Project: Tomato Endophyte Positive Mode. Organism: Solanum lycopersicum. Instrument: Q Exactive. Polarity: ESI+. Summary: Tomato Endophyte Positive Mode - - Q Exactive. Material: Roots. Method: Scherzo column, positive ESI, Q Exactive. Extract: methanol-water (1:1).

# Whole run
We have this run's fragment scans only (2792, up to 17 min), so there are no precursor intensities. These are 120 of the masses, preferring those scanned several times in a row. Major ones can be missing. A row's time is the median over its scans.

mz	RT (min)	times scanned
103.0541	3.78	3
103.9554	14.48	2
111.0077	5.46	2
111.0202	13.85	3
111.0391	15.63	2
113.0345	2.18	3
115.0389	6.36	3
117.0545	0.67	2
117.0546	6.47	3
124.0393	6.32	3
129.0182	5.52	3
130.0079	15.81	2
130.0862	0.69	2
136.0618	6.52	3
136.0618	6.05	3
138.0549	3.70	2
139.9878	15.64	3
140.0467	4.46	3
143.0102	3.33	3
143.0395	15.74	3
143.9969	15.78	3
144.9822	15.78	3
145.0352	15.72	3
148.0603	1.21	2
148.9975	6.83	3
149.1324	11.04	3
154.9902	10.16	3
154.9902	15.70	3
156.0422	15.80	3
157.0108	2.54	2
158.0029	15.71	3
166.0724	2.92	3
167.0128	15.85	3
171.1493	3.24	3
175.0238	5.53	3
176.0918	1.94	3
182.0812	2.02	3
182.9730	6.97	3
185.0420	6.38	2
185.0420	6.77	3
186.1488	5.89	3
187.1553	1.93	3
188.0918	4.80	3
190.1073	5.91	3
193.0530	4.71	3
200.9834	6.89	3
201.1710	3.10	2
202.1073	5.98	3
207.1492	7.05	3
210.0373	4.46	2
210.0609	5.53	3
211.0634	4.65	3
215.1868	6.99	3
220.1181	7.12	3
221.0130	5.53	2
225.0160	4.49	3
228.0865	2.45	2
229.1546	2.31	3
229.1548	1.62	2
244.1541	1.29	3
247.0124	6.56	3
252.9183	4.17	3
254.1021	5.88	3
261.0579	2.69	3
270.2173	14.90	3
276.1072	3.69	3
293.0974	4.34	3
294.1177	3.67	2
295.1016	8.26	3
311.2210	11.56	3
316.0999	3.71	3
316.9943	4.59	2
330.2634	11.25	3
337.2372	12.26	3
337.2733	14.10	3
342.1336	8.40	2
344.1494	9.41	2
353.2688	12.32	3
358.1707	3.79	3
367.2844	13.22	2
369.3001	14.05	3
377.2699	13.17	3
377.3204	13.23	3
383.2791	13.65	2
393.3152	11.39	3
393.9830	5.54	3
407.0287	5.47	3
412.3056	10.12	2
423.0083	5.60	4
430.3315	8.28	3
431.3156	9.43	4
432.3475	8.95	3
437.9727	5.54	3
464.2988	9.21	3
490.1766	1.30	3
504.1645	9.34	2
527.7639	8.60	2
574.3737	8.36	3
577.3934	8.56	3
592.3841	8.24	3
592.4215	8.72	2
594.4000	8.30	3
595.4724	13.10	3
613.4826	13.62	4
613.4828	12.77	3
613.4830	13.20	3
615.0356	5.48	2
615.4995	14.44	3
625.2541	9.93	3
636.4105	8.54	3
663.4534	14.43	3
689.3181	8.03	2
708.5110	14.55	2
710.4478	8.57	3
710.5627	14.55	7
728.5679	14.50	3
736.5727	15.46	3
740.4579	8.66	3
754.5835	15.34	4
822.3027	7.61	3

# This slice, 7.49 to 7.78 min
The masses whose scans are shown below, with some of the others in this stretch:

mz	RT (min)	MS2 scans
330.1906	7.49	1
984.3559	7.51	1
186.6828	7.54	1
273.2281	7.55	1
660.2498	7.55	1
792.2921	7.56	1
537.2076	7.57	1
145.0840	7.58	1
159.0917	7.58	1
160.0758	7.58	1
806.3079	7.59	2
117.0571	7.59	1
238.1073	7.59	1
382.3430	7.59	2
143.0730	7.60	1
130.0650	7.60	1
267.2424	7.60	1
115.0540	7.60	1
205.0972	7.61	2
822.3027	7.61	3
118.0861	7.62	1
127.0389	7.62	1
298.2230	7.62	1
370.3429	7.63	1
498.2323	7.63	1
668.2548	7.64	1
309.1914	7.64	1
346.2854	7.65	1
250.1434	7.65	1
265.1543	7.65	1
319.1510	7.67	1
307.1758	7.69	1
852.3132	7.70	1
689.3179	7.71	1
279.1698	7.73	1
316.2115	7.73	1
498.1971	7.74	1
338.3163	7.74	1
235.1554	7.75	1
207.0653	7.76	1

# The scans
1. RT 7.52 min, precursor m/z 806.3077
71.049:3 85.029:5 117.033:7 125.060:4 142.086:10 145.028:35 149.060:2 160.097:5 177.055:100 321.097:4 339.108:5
Best ion formula, uncertain: C35H52NO20+.
Assigned peaks:
  85.029 C4H5O2+
  117.033 C8H5O+
  125.060 C7H9O2+
  142.086 C7H12NO2+
  145.028 C9H5O2+
  160.097 C7H14NO3+
  177.055 C10H9O3+
  339.108 C16H19O8+

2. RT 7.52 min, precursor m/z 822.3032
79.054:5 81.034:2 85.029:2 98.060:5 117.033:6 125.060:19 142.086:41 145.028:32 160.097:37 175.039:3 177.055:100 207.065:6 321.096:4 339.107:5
Small ions: 160.097 C7H14NO3+, 142.086 C7H12NO2+, 125.060 C7H9O2+. No confident formula. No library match.

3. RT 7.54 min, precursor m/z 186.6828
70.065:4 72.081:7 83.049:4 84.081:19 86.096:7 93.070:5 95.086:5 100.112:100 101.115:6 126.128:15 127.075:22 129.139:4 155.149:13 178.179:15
No confident formula. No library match.

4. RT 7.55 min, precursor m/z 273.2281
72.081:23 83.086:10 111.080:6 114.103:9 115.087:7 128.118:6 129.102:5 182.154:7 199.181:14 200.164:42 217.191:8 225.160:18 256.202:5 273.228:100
Best ion formula, uncertain: C13H29N4O2+.
Assigned peaks:
  72.081 C4H10N+
  83.086 C6H11+
  111.080 C7H11O+
  114.103 C5H12N3+
  115.087 C5H11N2O+
  128.118 C6H14N3+
  129.102 C6H13N2O+
  182.154 C11H20NO+ (C2H9N3O lost)
  199.181 C11H23N2O+ (C2H6N2O lost)
  200.164 C11H22NO2+ (C2H7N3 lost)
  217.191 C11H25N2O2+ (C2H4N2 lost)
  256.202 C13H26N3O2+ (NH3 lost)
  273.228 C13H29N4O2+ (precursor)

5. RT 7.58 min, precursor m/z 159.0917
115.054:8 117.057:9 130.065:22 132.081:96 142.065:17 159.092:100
C10H11N2+; most likely C10H10N2 as [M+H]+. No structure assigned.
Chance of each structure for C10H10N2 [M+H]+:
  1,2,3,4-tetrahydropyrrolo[2,3-b]indole, c1ccc2c3c([nH]c2c1)NCC3 15%
  something else 85%
Assigned peaks:
  115.054 C9H7+ (CH4N2 lost)
  130.065 C9H8N+ (CH3N lost)
  132.081 C9H10N+ (HCN lost)
  142.065 C10H8N+ (NH3 lost)
  159.092 C10H11N2+ (precursor)

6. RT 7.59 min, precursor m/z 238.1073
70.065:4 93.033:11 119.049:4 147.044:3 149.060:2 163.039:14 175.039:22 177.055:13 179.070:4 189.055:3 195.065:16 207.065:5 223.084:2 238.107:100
C12H16NO4+; most likely C12H15NO4 as [M+H]+. No structure assigned.
Assigned peaks:
  70.065 C4H8N+
  93.033 C6H5O+
  119.049 C8H7O+
  147.044 C9H7O2+ (C3H9NO2 lost)
  149.060 C9H9O2+ (C3H7NO2 lost)
  163.039 C9H7O3+ (C3H9NO lost)
  175.039 C10H7O3+
  177.055 C10H9O3+ (C2H7NO lost)
  179.070 C10H11O3+ (C2H5NO lost)
  189.055 C11H9O3+
  195.065 C10H11O4+ (C2H5N lost)
  207.065 C11H11O4+ (CH5N lost)
  238.107 C12H16NO4+ (precursor)

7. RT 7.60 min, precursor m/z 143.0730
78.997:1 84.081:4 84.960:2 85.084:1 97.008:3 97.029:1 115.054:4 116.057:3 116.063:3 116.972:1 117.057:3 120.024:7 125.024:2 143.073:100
Losses from the precursor: HCN to 116.063. Small ions: 115.054 C9H7+. No confident formula. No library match.

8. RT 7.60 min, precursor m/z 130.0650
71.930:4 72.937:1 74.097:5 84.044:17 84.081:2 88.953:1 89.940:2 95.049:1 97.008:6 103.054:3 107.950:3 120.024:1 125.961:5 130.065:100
Composition C9H8N+; not identified further. This scan alone may not settle the call.

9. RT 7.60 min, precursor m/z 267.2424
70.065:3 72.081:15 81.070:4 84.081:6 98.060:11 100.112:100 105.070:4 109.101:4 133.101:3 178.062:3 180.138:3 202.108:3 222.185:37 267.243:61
Losses from the precursor: C2H7N to 222.185. Small ions: 100.112 C6H14N+, 98.060 C5H8NO+, 84.081 C5H10N+, 72.081 C4H10N+. Candidate ion formulas, none certain: C16H31N2O+ 0.49. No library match.

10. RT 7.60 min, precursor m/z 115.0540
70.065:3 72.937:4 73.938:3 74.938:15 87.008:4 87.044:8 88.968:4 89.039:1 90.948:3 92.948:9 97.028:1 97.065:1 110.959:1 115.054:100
Small ions: 89.039 C7H5+. No confident formula. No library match.

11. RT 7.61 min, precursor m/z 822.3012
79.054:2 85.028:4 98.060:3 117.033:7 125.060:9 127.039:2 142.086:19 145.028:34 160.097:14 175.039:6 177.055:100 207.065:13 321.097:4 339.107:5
Small ions: 160.097 C7H14NO3+, 142.086 C7H12NO2+, 125.060 C7H9O2+. No confident formula. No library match.

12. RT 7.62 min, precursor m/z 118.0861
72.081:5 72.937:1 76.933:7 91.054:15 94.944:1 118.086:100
Composition C5H12NO2+; not identified further.

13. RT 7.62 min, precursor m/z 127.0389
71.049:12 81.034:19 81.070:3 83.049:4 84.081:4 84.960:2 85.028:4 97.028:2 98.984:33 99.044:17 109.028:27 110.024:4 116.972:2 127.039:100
Losses from the precursor: H2O to 109.028, CO to 99.044, CO2 to 83.049, CH2O2 to 81.034. Small ions: 109.028 C6H5O2+, 99.044 C5H7O2+, 97.028 C5H5O2+, 85.028 C4H5O2+, 83.049 C5H7O+, 81.034 C5H5O+, 71.049 C4H7O+. No confident formula. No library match.

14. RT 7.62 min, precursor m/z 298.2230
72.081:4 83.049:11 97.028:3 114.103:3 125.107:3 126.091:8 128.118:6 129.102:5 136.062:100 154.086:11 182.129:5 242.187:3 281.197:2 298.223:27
Candidate ion formulas, none certain: C14H28N5O2+ 0.78. If right, neutral C14H27N5O2, [M+H]+. If C14H28N5O2+: assigned ions: 182.129 C9H16N3O+, 154.086 C8H12NO2+, 136.062 C5H6N5+, 129.102 C6H13N2O+, 128.118 C6H14N3+, 126.091 C7H12NO+, 83.049 C5H7O+, 72.081 C4H10N+. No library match.

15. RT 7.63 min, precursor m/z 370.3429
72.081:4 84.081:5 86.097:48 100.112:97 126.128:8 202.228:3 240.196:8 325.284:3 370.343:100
C21H44N3O2+; most likely C21H43N3O2 as [M+H]+. No structure assigned. Class: Fatty Acyls.
Assigned peaks:
  84.081 C5H10N+
  86.097 C5H12N+
  100.112 C6H14N+
  126.128 C8H16N+
  240.196 C14H26NO2+
  370.343 C21H44N3O2+ (precursor)

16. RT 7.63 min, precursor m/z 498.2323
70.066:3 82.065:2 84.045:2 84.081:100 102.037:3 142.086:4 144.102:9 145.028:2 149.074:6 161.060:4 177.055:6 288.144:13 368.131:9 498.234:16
Best ion formula, uncertain: C24H36NO10+. This scan alone may not settle the call.
Assigned peaks:
  177.055 C10H9O3+
  288.144 C13H22NO6+
  498.234 C24H36NO10+ (precursor)

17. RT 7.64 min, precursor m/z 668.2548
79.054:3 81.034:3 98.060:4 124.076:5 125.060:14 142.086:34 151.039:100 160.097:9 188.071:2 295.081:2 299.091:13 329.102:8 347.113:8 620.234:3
Composition C31H42NO15+; not identified further.
Assigned peaks:
  98.060 C5H8NO+
  124.076 C7H10NO+
  125.060 C7H9O2+
  142.086 C7H12NO2+
  151.039 C8H7O3+
  160.097 C7H14NO3+
  299.091 C17H15O5+
  329.102 C18H17O6+
  347.113 C18H19O7+

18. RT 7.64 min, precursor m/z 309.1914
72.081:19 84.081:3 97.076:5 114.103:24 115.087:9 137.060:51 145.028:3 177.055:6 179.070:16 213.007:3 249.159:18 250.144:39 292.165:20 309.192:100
C15H25N4O3+; most likely C15H24N4O3 as [M+H]+. No structure assigned.
Chance of each structure for C15H24N4O3 [M+H]+:
  COc1cc(CCC(=O)NCCCCNC(=N)N)ccc1O (in silico) 16%
  COc1ccc(CCC(=O)NCCCCNC(=N)N)cc1O (in silico) 4%
  something else 80%
Assigned peaks:
  72.081 C4H10N+
  84.081 C5H10N+
  97.076 C5H9N2+
  114.103 C5H12N3+
  115.087 C5H11N2O+
  137.060 C8H9O2+
  145.028 C9H5O2+
  177.055 C10H9O3+
  179.070 C10H11O3+
  249.159 C14H21N2O2+ (CH4N2O lost)
  250.144 C14H20NO3+ (CH5N3 lost)
  292.165 C15H22N3O3+ (NH3 lost)
  309.192 C15H25N4O3+ (precursor)

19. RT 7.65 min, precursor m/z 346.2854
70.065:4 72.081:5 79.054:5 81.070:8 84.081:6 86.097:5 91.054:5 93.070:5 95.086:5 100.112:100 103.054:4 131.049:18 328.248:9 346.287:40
Small ions: 100.112 C6H14N+, 91.054 C7H7+, 86.097 C5H12N+, 84.081 C5H10N+, 81.070 C6H9+. Candidate ion formulas, none certain: C21H36N3O+ 0.34. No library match.

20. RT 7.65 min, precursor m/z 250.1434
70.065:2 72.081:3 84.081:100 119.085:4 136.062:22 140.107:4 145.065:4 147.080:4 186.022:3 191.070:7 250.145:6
Best ion formula, uncertain: C14H20NO3+.
Assigned peaks:
  84.081 C5H10N+
  147.080 C10H11O+
  191.070 C11H11O3+ (C3H9N lost)
  250.145 C14H20NO3+ (precursor)

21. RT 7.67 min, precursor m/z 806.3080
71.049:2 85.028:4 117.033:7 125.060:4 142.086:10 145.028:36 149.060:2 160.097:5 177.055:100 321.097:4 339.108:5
Best ion formula, uncertain: C35H52NO20+.
Assigned peaks:
  85.028 C4H5O2+
  117.033 C8H5O+
  125.060 C7H9O2+
  142.086 C7H12NO2+
  145.028 C9H5O2+
  160.097 C7H14NO3+
  177.055 C10H9O3+
  339.108 C16H19O8+

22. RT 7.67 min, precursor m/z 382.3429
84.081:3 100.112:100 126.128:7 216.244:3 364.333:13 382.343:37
C22H44N3O2+; most likely C22H43N3O2 as [M+H]+. No structure assigned.
Assigned peaks:
  100.112 C6H14N+
  126.128 C8H16N+
  364.333 C22H42N3O+ (H2O lost)
  382.343 C22H44N3O2+ (precursor)

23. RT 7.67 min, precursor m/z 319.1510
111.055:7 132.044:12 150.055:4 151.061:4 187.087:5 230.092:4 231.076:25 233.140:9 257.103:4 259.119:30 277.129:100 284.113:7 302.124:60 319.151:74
Losses from the precursor: NH3 to 302.124. Candidate ion formulas, none certain: C14H19N6O3+ 0.72; C13H23N2O7+ 0.28. If right, neutral C14H18N6O3, [M+H]+. If C14H19N6O3+: fragments: 302.124 C14H16N5O3+, 284.113 C14H14N5O2+, 277.129 C13H17N4O3+, 259.119 C13H15N4O2+, 257.103 C13H13N4O2+, 233.140 C12H17N4O+, 231.076 C12H11N2O3+, 230.092 C12H12N3O2+, 187.087 C11H11N2O+, 151.061 C6H7N4O+, 150.055 C8H8NO2+, 132.044 C8H6NO+, 111.055 C5H7N2O+. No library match.

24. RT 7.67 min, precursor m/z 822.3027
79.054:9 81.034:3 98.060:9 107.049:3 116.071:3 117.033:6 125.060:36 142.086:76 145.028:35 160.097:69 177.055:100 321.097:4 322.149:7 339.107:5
Small ions: 160.097 C7H14NO3+, 142.086 C7H12NO2+, 125.060 C7H9O2+, 98.060 C5H8NO+, 79.054 C6H7+. No confident formula. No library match.

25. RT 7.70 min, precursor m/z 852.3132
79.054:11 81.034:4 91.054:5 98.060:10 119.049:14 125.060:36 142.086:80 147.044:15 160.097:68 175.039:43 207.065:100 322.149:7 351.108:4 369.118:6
Small ions: 160.097 C7H14NO3+, 142.086 C7H12NO2+, 125.060 C7H9O2+, 98.060 C5H8NO+, 91.054 C7H7+, 79.054 C6H7+. No confident formula. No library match.

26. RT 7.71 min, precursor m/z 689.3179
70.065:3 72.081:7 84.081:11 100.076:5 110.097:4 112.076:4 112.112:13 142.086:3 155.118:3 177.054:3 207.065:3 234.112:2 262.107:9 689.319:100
Small ions: 155.118 C8H15N2O+, 142.086 C7H12NO2+, 112.112 C7H14N+, 112.076 C6H10NO+, 110.097 C7H12N+, 100.076 C5H10NO+, 84.081 C5H10N+, 72.081 C4H10N+, 70.065 C4H8N+. Candidate ion formulas, none certain: C25H49N6O16+ 0.14. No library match.

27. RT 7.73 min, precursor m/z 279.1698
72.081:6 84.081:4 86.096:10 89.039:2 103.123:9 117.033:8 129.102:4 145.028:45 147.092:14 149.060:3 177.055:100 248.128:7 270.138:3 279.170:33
Tentatively Feruloylcadaverine, COc1cc(C=CC(=O)NCCCCCN)ccc1O (C15H22N2O3, [M+H]+).
Chance of each structure for C15H22N2O3 [M+H]+:
  Feruloylcadaverine, COc1cc(C=CC(=O)NCCCCCN)ccc1O 53%
  something else 47%
Assigned peaks:
  72.081 C4H10N+
  84.081 C5H10N+
  86.096 C5H12N+
  103.123 C5H15N2+
  117.033 C8H5O+
  145.028 C9H5O2+
  147.092 C9H11N2+
  177.055 C10H9O3+
  248.128 C14H18NO3+ (CH5N lost)
  279.170 C15H23N2O3+ (precursor)

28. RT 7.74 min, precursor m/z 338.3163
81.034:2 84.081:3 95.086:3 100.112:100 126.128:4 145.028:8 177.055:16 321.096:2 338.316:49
C20H40N3O+; most likely C20H39N3O as [M+H]+. No structure assigned.
Chance of each structure for C20H39N3O [M+H]+:
  CCCC=CC=CC(=O)N(CCCCN(C)C)CCCCN(C)C (in silico) 16%
  something else 84%
Assigned peaks:
  100.112 C6H14N+
  338.316 C20H40N3O+ (precursor)

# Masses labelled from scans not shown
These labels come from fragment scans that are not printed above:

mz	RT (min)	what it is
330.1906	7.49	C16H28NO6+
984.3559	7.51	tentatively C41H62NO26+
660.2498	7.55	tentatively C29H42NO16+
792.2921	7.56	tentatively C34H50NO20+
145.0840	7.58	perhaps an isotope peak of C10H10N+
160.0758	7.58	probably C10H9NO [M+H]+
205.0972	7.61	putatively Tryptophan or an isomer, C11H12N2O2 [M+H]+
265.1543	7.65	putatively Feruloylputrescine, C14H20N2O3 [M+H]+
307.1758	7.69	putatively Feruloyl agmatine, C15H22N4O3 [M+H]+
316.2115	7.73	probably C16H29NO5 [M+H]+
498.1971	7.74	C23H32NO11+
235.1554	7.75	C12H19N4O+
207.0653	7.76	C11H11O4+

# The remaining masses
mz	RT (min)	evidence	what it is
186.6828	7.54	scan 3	unknown
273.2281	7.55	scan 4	tentatively C13H29N4O2+
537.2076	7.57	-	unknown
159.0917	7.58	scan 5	probably C10H10N2 [M+H]+
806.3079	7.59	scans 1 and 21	tentatively C35H52NO20+
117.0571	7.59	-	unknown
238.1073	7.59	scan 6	probably C12H15NO4 [M+H]+
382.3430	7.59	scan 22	probably C22H43N3O2 [M+H]+
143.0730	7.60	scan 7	unknown
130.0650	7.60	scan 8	probably C9H8N+
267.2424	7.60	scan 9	unknown
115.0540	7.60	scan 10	unknown
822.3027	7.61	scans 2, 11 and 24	unknown
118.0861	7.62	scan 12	probably C5H12NO2+
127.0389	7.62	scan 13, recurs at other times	unknown (perhaps background, or a peak's tail)
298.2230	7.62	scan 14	unknown
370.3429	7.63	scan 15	probably C21H43N3O2 [M+H]+
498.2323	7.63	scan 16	tentatively C24H36NO10+
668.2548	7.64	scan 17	C31H42NO15+
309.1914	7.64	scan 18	probably C15H24N4O3 [M+H]+
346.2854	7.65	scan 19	unknown
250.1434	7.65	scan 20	tentatively C14H20NO3+
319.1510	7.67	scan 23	unknown
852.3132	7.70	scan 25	unknown
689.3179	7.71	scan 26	unknown
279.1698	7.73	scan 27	tentatively Feruloylcadaverine, C15H22N2O3 [M+H]+
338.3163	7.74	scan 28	probably C20H39N3O [M+H]+